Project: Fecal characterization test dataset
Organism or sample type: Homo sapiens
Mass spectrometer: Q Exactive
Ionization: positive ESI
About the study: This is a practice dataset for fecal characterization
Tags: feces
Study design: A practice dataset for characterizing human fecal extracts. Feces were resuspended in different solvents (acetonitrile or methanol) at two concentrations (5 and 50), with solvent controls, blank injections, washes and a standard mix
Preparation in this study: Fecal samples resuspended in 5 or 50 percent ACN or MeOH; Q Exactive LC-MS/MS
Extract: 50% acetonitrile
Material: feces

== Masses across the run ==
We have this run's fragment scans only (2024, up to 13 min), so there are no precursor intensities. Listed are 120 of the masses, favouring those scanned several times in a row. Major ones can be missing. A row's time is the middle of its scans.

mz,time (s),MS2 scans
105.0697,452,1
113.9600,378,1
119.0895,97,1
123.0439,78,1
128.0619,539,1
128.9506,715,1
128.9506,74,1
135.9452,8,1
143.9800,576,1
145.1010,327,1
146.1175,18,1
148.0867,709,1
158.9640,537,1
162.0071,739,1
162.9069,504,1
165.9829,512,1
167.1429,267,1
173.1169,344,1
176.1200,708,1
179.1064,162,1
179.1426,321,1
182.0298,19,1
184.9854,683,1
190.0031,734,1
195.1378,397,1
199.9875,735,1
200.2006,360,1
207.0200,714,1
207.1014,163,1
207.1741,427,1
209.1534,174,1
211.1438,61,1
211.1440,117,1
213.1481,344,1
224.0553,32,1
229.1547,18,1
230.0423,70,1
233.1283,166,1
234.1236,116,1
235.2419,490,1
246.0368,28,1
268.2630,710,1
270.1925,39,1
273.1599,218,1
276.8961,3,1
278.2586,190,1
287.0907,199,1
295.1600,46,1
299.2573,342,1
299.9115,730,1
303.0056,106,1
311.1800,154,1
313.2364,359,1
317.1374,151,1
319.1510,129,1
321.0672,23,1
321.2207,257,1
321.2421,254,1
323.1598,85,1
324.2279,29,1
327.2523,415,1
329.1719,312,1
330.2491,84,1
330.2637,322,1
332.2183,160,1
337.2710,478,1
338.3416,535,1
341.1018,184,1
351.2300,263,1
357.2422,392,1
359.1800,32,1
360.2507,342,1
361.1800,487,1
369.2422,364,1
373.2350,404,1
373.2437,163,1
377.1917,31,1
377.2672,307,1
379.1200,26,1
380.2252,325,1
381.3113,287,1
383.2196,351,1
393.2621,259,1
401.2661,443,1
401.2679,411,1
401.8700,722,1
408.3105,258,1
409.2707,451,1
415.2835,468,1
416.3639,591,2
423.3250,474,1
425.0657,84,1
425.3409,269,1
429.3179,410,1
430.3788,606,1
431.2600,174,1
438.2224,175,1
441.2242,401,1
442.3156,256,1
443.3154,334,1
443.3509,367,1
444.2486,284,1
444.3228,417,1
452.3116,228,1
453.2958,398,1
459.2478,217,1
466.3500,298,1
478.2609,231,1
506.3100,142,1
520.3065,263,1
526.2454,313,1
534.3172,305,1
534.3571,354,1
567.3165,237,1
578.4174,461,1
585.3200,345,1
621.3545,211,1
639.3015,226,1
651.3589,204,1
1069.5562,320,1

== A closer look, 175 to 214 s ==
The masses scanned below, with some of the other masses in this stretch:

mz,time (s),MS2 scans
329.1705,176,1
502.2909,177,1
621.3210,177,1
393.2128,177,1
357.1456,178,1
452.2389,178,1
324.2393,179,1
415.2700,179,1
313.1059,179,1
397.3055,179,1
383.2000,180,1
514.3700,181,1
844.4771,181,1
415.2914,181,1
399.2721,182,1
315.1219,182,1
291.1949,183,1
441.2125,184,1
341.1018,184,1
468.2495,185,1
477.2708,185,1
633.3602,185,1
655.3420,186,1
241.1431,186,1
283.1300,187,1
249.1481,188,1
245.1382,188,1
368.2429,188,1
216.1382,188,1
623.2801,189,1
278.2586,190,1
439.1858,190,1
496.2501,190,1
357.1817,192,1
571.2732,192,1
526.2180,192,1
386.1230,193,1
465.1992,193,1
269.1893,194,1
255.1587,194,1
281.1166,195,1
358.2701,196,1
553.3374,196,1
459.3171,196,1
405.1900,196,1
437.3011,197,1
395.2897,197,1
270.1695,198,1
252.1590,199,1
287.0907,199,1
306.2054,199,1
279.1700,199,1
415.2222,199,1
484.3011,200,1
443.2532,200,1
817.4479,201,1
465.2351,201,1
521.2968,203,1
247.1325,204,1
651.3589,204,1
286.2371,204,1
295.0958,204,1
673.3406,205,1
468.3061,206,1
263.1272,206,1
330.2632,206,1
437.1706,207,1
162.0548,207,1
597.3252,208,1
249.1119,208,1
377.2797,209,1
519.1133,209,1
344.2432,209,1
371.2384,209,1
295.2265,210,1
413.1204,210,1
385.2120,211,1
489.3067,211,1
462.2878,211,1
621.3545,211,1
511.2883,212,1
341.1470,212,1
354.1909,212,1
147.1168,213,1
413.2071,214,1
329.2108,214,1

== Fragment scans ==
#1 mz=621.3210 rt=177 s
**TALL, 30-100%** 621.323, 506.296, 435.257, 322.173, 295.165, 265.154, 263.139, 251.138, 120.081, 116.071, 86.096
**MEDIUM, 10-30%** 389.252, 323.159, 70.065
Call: C27H46N6NaO9+; most likely C27H46N6O9 as [M+Na]+. No structure assigned. Likely class: Polypeptides. This ion alone may not settle the call.
Peak assignments:
- 621.323 precursor
- 265.154 C14H21N2O3+
- 263.139 C14H19N2O3+
- 251.138 C13H19N2O3+
- 120.081 C8H10N+
- 116.071 C5H10NO2+
- 86.096 C5H12N+
- 70.065 C4H8N+

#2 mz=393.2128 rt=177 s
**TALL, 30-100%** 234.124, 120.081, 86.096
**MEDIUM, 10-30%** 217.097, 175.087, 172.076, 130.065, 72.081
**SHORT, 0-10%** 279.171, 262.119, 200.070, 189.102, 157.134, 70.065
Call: Tentatively Asn-Phe-Leu, CC(C)CC(NC(=O)C(Cc1ccccc1)NC(=O)C(N)CC(N)=O)C(=O)O or a related isomer (C19H28N4O5, [M+H]+). Likely class: Polypeptides.
Peak assignments:
- 279.171 C15H23N2O3+
- 262.119 C13H16N3O3+
- 234.124 C12H16N3O2+
- 217.097 C12H13N2O2+
- 200.070 C12H10NO2+
- 189.102 C11H13N2O+
- 175.087 C10H11N2O+
- 172.076 C11H10NO+
- 157.134 C8H17N2O+
- 130.065 C9H8N+
- 120.081 C8H10N+
- 86.096 C5H12N+
- 72.081 C4H10N+
- 70.065 C4H8N+
Candidates for C19H28N4O5 [M+H]+, with the chance of each:
- Asn-Phe-Leu, CC(C)CC(NC(=O)C(Cc1ccccc1)NC(=O)C(N)CC(N)=O)C(=O)O, p=0.32
- Asn-Phe-Ile, CCC(C)C(NC(=O)C(Cc1ccccc1)NC(=O)C(N)CC(N)=O)C(=O)O, p=0.09
- other, p=0.59

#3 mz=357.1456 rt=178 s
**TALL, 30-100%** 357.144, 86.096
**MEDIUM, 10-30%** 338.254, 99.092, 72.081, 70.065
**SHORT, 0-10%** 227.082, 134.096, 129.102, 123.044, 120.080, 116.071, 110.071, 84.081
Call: Low-mass fragments fit 134.096 C9H12N+, 129.102 C6H13N2O+, 120.080 C8H10N+, 116.071 C5H10NO2+, 110.071 C5H8N3+, 99.092 C5H11N2+, 86.096 C5H12N+, 84.081 C5H10N+, 72.081 C4H10N+, 70.065 C4H8N+. No formula scored well. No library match.

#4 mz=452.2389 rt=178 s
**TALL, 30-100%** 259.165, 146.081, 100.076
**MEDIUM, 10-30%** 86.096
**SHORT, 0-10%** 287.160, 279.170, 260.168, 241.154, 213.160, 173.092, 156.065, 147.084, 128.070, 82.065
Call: C22H34N3O7+; most likely C22H33N3O7 as [M+H]+. No structure assigned. Likely class: Carboxylic acids and derivatives.
Peak assignments:
- 287.160 C13H23N2O5+
- 259.165 C12H23N2O4+
- 241.154 C12H21N2O3+
- 213.160 C11H21N2O2+
- 156.065 C7H10NO3+
- 146.081 C6H12NO3+
- 100.076 C5H10NO+
- 86.096 C5H12N+

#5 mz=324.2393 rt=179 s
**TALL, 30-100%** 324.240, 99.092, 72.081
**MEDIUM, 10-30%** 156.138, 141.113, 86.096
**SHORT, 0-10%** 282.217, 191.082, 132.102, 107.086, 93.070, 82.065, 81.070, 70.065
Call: Low-mass fragments fit 141.113 C6H13N4+, 99.092 C5H11N2+, 86.096 C5H12N+, 82.065 C5H8N+, 81.070 C6H9+, 72.081 C4H10N+, 70.065 C4H8N+. Tentative formulas, best first: C16H30N5O2+, score 0.22. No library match.

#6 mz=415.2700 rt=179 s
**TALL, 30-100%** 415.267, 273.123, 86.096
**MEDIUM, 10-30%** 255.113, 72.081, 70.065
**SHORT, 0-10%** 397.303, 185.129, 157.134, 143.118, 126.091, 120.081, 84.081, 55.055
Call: Tentative formulas, best first: C23H35N4O3+, score 0.88. Top candidate: [M+H]+ of C23H34N4O3. Assuming C23H35N4O3+: fragments: 273.123 C15H17N2O3+, 255.113 C15H15N2O2+, 185.129 C9H17N2O2+, 157.134 C8H17N2O+, 143.118 C7H15N2O+, 126.091 C7H12NO+, 120.081 C8H10N+, 86.096 C5H12N+, 84.081 C5H10N+, 72.081 C4H10N+, 70.065 C4H8N+, 55.055 C4H7+. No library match.

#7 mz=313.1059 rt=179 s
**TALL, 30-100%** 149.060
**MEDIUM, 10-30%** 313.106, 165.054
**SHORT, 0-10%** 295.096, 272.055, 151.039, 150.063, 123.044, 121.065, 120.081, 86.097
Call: C18H17O5+; most likely C18H16O5 as [M+H]+. No structure assigned.
Peak assignments:
- 313.106 precursor
- 295.096 C18H15O4+
- 165.054 C9H9O3+
- 149.060 C9H9O2+

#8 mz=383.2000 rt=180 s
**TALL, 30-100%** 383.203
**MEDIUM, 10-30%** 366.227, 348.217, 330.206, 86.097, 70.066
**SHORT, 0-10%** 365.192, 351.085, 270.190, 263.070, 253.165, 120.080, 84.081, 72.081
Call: Low-mass fragments fit 120.080 C8H10N+, 86.097 C5H12N+, 84.081 C5H10N+, 72.081 C4H10N+, 70.066 C4H8N+. No formula scored well. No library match.

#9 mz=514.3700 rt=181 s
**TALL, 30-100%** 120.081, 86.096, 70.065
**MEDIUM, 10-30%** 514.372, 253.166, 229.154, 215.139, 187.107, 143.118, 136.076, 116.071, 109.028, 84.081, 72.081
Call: Low-mass fragments fit 143.118 C7H15N2O+, 136.076 C8H10NO+, 120.081 C8H10N+, 116.071 C5H10NO2+, 109.028 C6H5O2+, 86.096 C5H12N+, 84.081 C5H10N+, 72.081 C4H10N+, 70.065 C4H8N+. No formula scored well. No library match.

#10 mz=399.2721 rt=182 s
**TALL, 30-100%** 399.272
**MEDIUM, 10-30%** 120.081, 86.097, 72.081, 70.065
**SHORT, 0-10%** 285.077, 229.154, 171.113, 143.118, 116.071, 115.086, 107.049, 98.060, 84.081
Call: Low-mass fragments fit 171.113 C8H15N2O2+, 143.118 C7H15N2O+, 120.081 C8H10N+, 116.071 C5H10NO2+, 115.086 C5H11N2O+, 107.049 C7H7O+, 98.060 C5H8NO+, 86.097 C5H12N+, 84.081 C5H10N+, 72.081 C4H10N+, 70.065 C4H8N+. No formula scored well. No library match.

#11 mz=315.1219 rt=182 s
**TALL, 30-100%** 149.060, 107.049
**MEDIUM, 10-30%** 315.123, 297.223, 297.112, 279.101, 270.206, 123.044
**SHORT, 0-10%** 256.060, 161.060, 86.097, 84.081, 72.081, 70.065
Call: C18H19O5+; most likely C18H18O5 as [M+H]+. No structure assigned. Likely class: Furanoid lignans.
Peak assignments:
- 315.123 precursor
- 297.112 C18H17O4+
- 279.101 C18H15O3+
- 161.060 C10H9O2+
- 149.060 C9H9O2+
- 123.044 C7H7O2+
- 107.049 C7H7O+
Candidates for C18H18O5 [M+H]+, with the chance of each:
- 4-Hydroxyenterolactone, O=C1OCC(Cc2cccc(O)c2)C1Cc1ccc(O)c(O)c1, p=0.23
- 4'-Hydroxyenterolactone, O=C1OCC(Cc2ccc(O)c(O)c2)C1Cc1cccc(O)c1, p=0.20
- 5-Hydroxyenterolactone, O=C1OCC(Cc2cccc(O)c2)C1Cc1cc(O)cc(O)c1, p=0.06
- 2'-Hydroxyenterolactone, O=C1OCC(Cc2cccc(O)c2O)C1Cc1cccc(O)c1, p=0.05
- other, p=0.46

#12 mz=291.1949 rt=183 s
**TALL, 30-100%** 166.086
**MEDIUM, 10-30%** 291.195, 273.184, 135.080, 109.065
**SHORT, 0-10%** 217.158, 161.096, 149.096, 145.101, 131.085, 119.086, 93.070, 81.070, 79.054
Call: Ion formula probably C18H27O3+. This scan alone may not settle the call. Much of the strong signal is not assigned to this ion.

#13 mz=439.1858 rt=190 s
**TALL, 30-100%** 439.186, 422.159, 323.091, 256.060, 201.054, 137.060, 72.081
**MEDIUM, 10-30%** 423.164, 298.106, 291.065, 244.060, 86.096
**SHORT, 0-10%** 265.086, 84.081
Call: Ion formula probably C24H27N2O6+. This scan alone may not settle the call.
Peak assignments:
- 439.186 precursor
- 422.159 C24H24NO6+
- 323.091 C19H15O5+
- 298.106 C17H16NO4+
- 291.065 C18H11O4+
- 265.086 C17H13O3+
- 256.060 C14H10NO4+
- 244.060 C13H10NO4+
- 201.054 C12H9O3+
- 137.060 C8H9O2+
- 86.096 C5H12N+
- 84.081 C5H10N+
- 72.081 C4H10N+

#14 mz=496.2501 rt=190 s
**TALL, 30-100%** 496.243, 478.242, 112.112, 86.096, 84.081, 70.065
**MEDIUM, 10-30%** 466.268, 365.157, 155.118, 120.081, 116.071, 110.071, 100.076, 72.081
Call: Low-mass fragments fit 120.081 C8H10N+, 116.071 C5H10NO2+, 112.112 C7H14N+, 110.071 C5H8N3+, 100.076 C5H10NO+, 86.096 C5H12N+, 84.081 C5H10N+, 72.081 C4H10N+, 70.065 C4H8N+. Tentative formulas, best first: C20H38N3O11+, score 0.18; C21H34N7O7+, score 0.09. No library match.

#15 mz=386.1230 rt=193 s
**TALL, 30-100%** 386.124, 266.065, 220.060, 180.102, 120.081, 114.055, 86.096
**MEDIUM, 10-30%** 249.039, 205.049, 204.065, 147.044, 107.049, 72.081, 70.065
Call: Ion formula C20H20NO7+; adduct and structure open. Likely class: Flavonoids.
Peak assignments:
- 386.124 precursor
- 266.065 C12H12NO6+
- 249.039 C12H9O6+
- 220.060 C11H10NO4+
- 205.049 C11H9O4+
- 204.065 C11H10NO3+
- 180.102 C10H14NO2+
- 147.044 C9H7O2+
- 120.081 C8H10N+
- 114.055 C5H8NO2+
- 107.049 C7H7O+
- 86.096 C5H12N+
- 72.081 C4H10N+
- 70.065 C4H8N+

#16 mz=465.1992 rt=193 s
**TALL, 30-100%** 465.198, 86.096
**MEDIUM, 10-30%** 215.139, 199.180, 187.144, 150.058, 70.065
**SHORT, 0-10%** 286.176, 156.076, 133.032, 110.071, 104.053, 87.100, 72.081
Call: Ion formula C24H30N2NaO6+; adduct and structure open. This ion alone may not settle the call.
Peak assignments:
- 465.198 precursor
- 215.139 C10H19N2O3+
- 199.180 C11H23N2O+
- 187.144 C9H19N2O2+
- 86.096 C5H12N+
- 72.081 C4H10N+
- 70.065 C4H8N+

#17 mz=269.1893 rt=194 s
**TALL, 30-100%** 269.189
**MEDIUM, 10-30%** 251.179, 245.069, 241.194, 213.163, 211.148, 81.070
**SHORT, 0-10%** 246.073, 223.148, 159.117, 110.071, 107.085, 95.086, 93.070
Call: Ion formula C19H25O+; adduct and structure open.
Peak assignments:
- 269.189 precursor
- 251.179 C19H23+
- 241.194 C18H25+
- 223.148 C17H19+
- 213.163 C16H21+
- 211.148 C16H19+
- 159.117 C12H15+
- 107.085 C8H11+
- 95.086 C7H11+
- 93.070 C7H9+
- 81.070 C6H9+

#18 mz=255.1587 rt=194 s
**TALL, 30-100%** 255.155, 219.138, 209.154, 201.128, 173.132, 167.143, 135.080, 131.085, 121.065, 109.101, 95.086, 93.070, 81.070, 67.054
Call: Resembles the [M+H-H2O]+ spectrum of FA 18:2;O3 (m/z 311.2217); the precursor differs by -C4H8. That gives C14H23O4+. The link is tentative.
Peak assignments:
- 219.138 C14H19O2+
- 201.128 C14H17O+
- 173.132 C13H17+
- 135.080 C9H11O+
- 131.085 C10H11+
- 121.065 C8H9O+
- 109.101 C8H13+
- 95.086 C7H11+
- 93.070 C7H9+
- 81.070 C6H9+
- 67.054 C5H7+

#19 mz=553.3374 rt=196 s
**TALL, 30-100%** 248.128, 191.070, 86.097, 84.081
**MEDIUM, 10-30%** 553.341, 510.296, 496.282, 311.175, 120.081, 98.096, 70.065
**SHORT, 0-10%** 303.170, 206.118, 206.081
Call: C31H45N4O5+; most likely C31H44N4O5 as [M+H]+. No structure assigned. This scan alone may not settle the call.
Peak assignments:
- 553.341 precursor
- 510.296 C29H40N3O5+
- 496.282 C28H38N3O5+
- 311.175 C19H23N2O2+
- 303.170 C17H23N2O3+
- 248.128 C14H18NO3+
- 206.118 C12H16NO2+
- 206.081 C11H12NO3+
- 191.070 C11H11O3+
- 120.081 C8H10N+
- 98.096 C6H12N+
- 86.097 C5H12N+
- 84.081 C5H10N+
- 70.065 C4H8N+

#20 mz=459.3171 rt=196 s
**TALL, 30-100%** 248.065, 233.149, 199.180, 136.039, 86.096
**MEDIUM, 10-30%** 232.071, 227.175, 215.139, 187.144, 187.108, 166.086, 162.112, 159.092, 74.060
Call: C22H43N4O6+; most likely C22H42N4O6 as [M+H]+. No structure assigned.
Peak assignments:
- 233.149 C10H21N2O4+
- 232.071 C11H10N3O3+
- 227.175 C12H23N2O2+
- 215.139 C10H19N2O3+
- 199.180 C11H23N2O+
- 187.144 C9H19N2O2+
- 187.108 C8H15N2O3+
- 166.086 C9H12NO2+
- 162.112 C7H16NO3+
- 159.092 C10H11N2+
- 136.039 C7H6NO2+
- 86.096 C5H12N+
- 74.060 C3H8NO+

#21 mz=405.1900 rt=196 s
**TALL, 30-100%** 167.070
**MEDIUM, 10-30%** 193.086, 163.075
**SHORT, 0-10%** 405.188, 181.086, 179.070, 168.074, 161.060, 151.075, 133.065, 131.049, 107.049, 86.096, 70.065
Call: Ion formula C22H29O7+; adduct and structure open.
Peak assignments:
- 405.188 precursor
- 193.086 C11H13O3+
- 181.086 C10H13O3+
- 167.070 C9H11O3+
- 163.075 C10H11O2+
- 161.060 C10H9O2+
- 151.075 C9H11O2+
- 133.065 C9H9O+
- 131.049 C9H7O+
- 107.049 C7H7O+

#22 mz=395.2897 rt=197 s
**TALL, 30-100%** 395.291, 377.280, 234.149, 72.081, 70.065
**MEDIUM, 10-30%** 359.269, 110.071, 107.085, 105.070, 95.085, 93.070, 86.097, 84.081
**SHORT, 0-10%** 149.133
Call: C22H39N2O4+; most likely C22H38N2O4 as [M+H]+. No structure assigned.
Peak assignments:
- 395.291 precursor
- 377.280 C22H37N2O3+
- 359.269 C22H35N2O2+
- 234.149 C14H20NO2+
- 149.133 C11H17+
- 107.085 C8H11+
- 105.070 C8H9+
- 95.085 C7H11+
- 93.070 C7H9+
- 86.097 C5H12N+
- 84.081 C5H10N+
- 72.081 C4H10N+
- 70.065 C4H8N+

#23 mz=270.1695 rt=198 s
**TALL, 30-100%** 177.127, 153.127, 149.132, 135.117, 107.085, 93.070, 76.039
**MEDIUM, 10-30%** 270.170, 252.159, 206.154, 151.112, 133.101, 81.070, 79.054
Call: C14H24NO4+; most likely C14H23NO4 as [M+H]+. No structure assigned. Likely class: Carboxylic acids and derivatives.
Peak assignments:
- 270.170 precursor
- 252.159 C14H22NO3+
- 206.154 C13H20NO+
- 177.127 C12H17O+
- 153.127 C10H17O+
- 151.112 C10H15O+
- 149.132 C11H17+
- 135.117 C10H15+
- 133.101 C10H13+
- 107.085 C8H11+
- 93.070 C7H9+
- 81.070 C6H9+
- 79.054 C6H7+
- 76.039 C2H6NO2+
Candidates for C14H23NO4 [M+H]+, with the chance of each:
- CCCCCC1C(=O)CCC1CC(=O)NCC(=O)O (in silico), p=0.12
- other, p=0.88

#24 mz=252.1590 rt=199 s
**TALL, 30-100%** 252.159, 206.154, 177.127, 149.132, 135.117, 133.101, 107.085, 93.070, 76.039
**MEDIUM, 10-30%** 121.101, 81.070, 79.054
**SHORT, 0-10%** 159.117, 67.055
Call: Elutes with scan 23, and together they fit one molecule, C14H23NO4, as [M+H]+ there and [M+H-H2O]+ here. The ion is then C14H22NO3+.
Peak assignments:
- 252.159 precursor
- 206.154 C13H20NO+
- 177.127 C12H17O+
- 159.117 C12H15+
- 149.132 C11H17+
- 135.117 C10H15+
- 133.101 C10H13+
- 121.101 C9H13+
- 107.085 C8H11+
- 93.070 C7H9+
- 81.070 C6H9+
- 79.054 C6H7+
- 76.039 C2H6NO2+
- 67.055 C5H7+

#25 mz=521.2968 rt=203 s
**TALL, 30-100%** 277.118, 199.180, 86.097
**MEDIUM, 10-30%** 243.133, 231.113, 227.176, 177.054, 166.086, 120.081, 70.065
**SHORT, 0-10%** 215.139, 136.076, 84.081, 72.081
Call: C26H41N4O7+; most likely C26H40N4O7 as [M+H]+. No structure assigned.
Peak assignments:
- 277.118 C14H17N2O4+
- 243.133 C11H19N2O4+
- 231.113 C13H15N2O2+
- 227.176 C12H23N2O2+
- 215.139 C10H19N2O3+
- 199.180 C11H23N2O+
- 177.054 C10H9O3+
- 166.086 C9H12NO2+
- 136.076 C8H10NO+
- 120.081 C8H10N+
- 86.097 C5H12N+
- 84.081 C5H10N+
- 72.081 C4H10N+
- 70.065 C4H8N+
Candidates for C26H40N4O7 [M+H]+, with the chance of each:
- CCC(C)C(N)C(=O)NC(C(=O)NC(CCC(=O)O)C(=O)NC(Cc1ccccc1)C(=O)O)C(C)CC (in silico), p=0.11
- CCC(C)C(N)C(=O)NC(CC(C)C)C(=O)NC(CCC(=O)O)C(=O)NC(Cc1ccccc1)C(=O)O (in silico), p=0.04
- CCC(C)C(NC(=O)C(N)CC(C)C)C(=O)NC(CCC(=O)O)C(=O)NC(Cc1ccccc1)C(=O)O (in silico), p=0.04
- other, p=0.81

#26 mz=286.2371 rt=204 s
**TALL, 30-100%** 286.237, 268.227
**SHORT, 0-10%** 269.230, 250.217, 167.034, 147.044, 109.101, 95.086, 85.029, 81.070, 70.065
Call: C16H32NO3+; most likely C16H31NO3 as [M+H]+. No structure assigned.
Peak assignments:
- 286.237 precursor
- 268.227 C16H30NO2+
- 250.217 C16H28NO+
- 95.086 C7H11+
- 70.065 C4H8N+
Candidates for C16H31NO3 [M+H]+, with the chance of each:
- CC1NC(CCCCCCCCCC(=O)O)CCC1O (in silico), p=0.13
- other, p=0.87

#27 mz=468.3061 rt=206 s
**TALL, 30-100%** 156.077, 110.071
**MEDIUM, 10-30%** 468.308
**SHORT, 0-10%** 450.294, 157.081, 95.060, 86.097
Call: Ion formula C24H42N3O6+; adduct and structure open. Likely class: Carboxylic acids and derivatives.
Peak assignments:
- 468.308 precursor
- 156.077 C6H10N3O2+
- 110.071 C5H8N3+

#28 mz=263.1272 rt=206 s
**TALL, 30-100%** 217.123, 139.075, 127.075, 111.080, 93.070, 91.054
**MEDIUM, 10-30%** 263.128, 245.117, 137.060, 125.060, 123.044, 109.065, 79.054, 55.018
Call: Precursor ion composition C15H19O4+; no structure assigned.
Peak assignments:
- 263.128 precursor
- 245.117 C15H17O3+
- 217.123 C14H17O2+
- 139.075 C8H11O2+
- 137.060 C8H9O2+
- 127.075 C7H11O2+
- 125.060 C7H9O2+
- 123.044 C7H7O2+
- 111.080 C7H11O+
- 109.065 C7H9O+
- 93.070 C7H9+
- 91.054 C7H7+
- 79.054 C6H7+
- 55.018 C3H3O+

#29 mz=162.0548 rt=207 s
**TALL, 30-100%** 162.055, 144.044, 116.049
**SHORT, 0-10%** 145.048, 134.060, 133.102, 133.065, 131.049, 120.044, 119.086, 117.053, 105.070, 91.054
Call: Ion formula C9H8NO2+; adduct and structure open. Likely class: Quinolines and derivatives. May be an in-source fragment.
Peak assignments:
- 162.055 precursor
- 144.044 C9H6NO+
- 134.060 C8H8NO+
- 120.044 C7H6NO+
- 116.049 C8H6N+

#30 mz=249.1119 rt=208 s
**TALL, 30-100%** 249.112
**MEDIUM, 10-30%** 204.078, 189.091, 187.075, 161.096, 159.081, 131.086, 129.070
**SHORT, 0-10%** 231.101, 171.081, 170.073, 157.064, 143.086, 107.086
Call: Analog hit: 1-[3-hydroxy-2-(2-hydroxypropan-2-yl)-2,3-dihydro-1-benzofuran-5-yl]ethanone | CC(=O)c1ccc2c(c1)C(O)C(C(C)(C)O)O2 | [M+H-H2O]+ | delta +30.0106 | +CH2O. That gives C14H17O4+. The scaffold is a hypothesis.
Peak assignments:
- 249.112 precursor
- 231.101 C14H15O3+
- 204.078 C12H12O3+•
- 189.091 C12H13O2+
- 187.075 C12H11O2+
- 171.081 C12H11O+
- 161.096 C11H13O+
- 159.081 C11H11O+
- 157.064 C11H9O+
- 131.086 C10H11+
- 129.070 C10H9+

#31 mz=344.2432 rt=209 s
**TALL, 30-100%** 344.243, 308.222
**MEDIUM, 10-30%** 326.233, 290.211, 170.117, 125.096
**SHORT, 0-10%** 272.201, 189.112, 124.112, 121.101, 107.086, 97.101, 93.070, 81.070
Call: Ion formula C18H34NO5+; adduct and structure open.
Peak assignments:
- 344.243 precursor
- 326.233 C18H32NO4+
- 308.222 C18H30NO3+
- 290.211 C18H28NO2+
- 272.201 C18H26NO+
- 189.112 C9H17O4+
- 170.117 C9H16NO2+
- 125.096 C8H13O+
- 124.112 C8H14N+
- 121.101 C9H13+
- 107.086 C8H11+
- 97.101 C7H13+
- 93.070 C7H9+
- 81.070 C6H9+

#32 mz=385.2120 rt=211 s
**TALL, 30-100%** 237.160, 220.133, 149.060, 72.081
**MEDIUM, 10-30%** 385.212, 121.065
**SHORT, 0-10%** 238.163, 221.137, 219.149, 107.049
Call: Ion formula C22H29N2O4+; adduct and structure open.
Peak assignments:
- 385.212 precursor
- 237.160 C13H21N2O2+
- 220.133 C13H18NO2+
- 219.149 C13H19N2O+
- 149.060 C9H9O2+
- 121.065 C8H9O+
- 72.081 C4H10N+

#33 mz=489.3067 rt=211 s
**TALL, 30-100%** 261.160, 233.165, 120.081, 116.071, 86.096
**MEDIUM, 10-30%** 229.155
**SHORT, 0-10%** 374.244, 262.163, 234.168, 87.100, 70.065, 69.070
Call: C26H41N4O5+; most likely C26H40N4O5 as [M+H]+. No structure assigned. Likely class: Polypeptides.
Peak assignments:
- 374.244 C21H32N3O3+
- 261.160 C15H21N2O2+
- 233.165 C14H21N2O+
- 229.155 C11H21N2O3+
- 120.081 C8H10N+
- 116.071 C5H10NO2+
- 86.096 C5H12N+
- 70.065 C4H8N+
Candidates for C26H40N4O5 [M+H]+, with the chance of each:
- CCC(C)C(N)C(=O)NC(Cc1ccccc1)C(=O)NC(C(=O)N1CCCC1C(=O)O)C(C)CC (in silico), p=0.09
- CCC(C)C(N)C(=O)NC(Cc1ccccc1)C(=O)NC(CC(C)C)C(=O)N1CCCC1C(=O)O (in silico), p=0.03
- CCC(C)C(NC(=O)C(Cc1ccccc1)NC(=O)C(N)CC(C)C)C(=O)N1CCCC1C(=O)O (in silico), p=0.03
- other, p=0.85

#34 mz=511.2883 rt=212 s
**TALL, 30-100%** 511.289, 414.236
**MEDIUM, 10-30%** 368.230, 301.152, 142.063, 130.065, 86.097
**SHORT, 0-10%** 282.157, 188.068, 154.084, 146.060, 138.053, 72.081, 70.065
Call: Appears at about the same time as scan 33, and the two masses fit one molecule, C26H40N4O5, as [M+H]+ there and [M+Na]+ here. So this ion is probably C26H40N4NaO5+.
Peak assignments:
- 511.289 precursor
- 414.236 C21H33N3NaO4+
- 368.230 C20H31N3NaO2+
- 282.157 C15H21N3NaO+
- 188.068 C9H11NNaO2+
- 154.084 C6H13NNaO2+
- 146.060 C9H8NO+
- 142.063 C8H9NNa+
- 138.053 C5H9NNaO2+
- 130.065 C9H8N+
- 86.097 C5H12N+
- 72.081 C4H10N+
- 70.065 C4H8N+

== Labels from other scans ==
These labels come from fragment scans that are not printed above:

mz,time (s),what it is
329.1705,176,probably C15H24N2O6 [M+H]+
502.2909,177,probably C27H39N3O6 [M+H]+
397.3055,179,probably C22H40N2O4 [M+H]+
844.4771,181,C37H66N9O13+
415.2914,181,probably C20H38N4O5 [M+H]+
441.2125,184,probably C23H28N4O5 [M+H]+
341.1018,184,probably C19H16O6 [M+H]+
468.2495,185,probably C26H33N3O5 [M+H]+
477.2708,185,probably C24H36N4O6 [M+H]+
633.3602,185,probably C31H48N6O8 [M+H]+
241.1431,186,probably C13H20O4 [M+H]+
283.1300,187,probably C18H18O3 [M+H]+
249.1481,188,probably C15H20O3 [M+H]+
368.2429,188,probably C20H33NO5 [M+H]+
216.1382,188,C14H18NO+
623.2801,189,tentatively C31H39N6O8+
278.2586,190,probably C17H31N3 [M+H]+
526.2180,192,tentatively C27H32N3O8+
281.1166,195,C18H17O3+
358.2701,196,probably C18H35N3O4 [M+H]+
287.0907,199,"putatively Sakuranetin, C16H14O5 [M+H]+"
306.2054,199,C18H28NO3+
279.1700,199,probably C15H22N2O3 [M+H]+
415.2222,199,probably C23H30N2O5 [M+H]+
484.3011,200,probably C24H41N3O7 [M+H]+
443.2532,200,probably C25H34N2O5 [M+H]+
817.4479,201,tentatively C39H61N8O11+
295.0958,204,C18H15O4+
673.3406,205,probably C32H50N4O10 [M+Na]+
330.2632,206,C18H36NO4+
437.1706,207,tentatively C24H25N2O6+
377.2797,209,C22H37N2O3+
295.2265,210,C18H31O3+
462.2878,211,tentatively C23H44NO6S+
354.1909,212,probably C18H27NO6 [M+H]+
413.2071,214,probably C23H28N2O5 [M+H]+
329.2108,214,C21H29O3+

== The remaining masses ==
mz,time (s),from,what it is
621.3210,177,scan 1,probably C27H46N6O9 [M+Na]+
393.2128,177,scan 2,"tentatively Asn-Phe-Leu or an isomer, C19H28N4O5 [M+H]+"
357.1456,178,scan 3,unknown
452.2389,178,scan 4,probably C22H33N3O7 [M+H]+
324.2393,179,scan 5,unknown
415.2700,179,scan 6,unknown
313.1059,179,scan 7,probably C18H16O5 [M+H]+
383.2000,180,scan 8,unknown
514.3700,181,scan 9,unknown
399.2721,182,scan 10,unknown
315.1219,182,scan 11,probably C18H18O5 [M+H]+
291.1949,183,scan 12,tentatively C18H27O3+ (the spectrum may be mixed)
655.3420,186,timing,probably [M+Na]+ of the molecule that gives 633.3602 (C31H48N6O8)
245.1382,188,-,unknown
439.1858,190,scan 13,tentatively C24H27N2O6+
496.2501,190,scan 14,unknown
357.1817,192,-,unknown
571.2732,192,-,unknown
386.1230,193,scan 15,C20H20NO7+
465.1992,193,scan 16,probably C24H30N2NaO6+
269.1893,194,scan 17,C19H25O+
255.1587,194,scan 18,C14H23O4+
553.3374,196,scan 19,probably C31H44N4O5 [M+H]+
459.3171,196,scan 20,probably C22H42N4O6 [M+H]+
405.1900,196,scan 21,C22H29O7+
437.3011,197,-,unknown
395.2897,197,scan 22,probably C22H38N2O4 [M+H]+
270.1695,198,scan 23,probably C14H23NO4 [M+H]+
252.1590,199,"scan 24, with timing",probably [M+H-H2O]+ of the molecule that gives 270.1695 (C14H23NO4)
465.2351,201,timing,probably [M+Na]+ of the molecule that gives 443.2532 (C25H34N2O5)
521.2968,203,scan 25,probably C26H40N4O7 [M+H]+
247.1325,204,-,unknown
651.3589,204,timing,probably [M+H]+ of the molecule that gives 673.3406 (C32H50N4O10)
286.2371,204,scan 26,probably C16H31NO3 [M+H]+
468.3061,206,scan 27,C24H42N3O6+
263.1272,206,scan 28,C15H19O4+
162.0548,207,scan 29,C9H8NO2+
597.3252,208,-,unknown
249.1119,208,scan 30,C14H17O4+
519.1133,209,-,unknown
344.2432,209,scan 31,C18H34NO5+
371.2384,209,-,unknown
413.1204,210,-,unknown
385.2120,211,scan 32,C22H29N2O4+
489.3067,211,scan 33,probably C26H40N4O5 [M+H]+
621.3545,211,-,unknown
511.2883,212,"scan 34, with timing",probably [M+Na]+ of the molecule that gives 489.3067 (C26H40N4O5)
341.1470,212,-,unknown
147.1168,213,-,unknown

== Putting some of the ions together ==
- At 185 s, 2 masses probably come from one molecule, C31H48N6O8: 633.3602 [M+H]+ and 655.3420 [M+Na]+.
- At 198 s, 2 masses probably come from one molecule, C14H23NO4: 270.1695 [M+H]+ and 252.1590 [M+H-H2O]+.
- At 200 s, 2 masses probably come from one molecule, C25H34N2O5: 443.2532 [M+H]+ and 465.2351 [M+Na]+.
- At 205 s, 2 masses probably come from one molecule, C32H50N4O10: 673.3406 [M+Na]+ and 651.3589 [M+H]+.
- At 211 s, 2 masses probably come from one molecule, C26H40N4O5: 489.3067 [M+H]+ and 511.2883 [M+Na]+.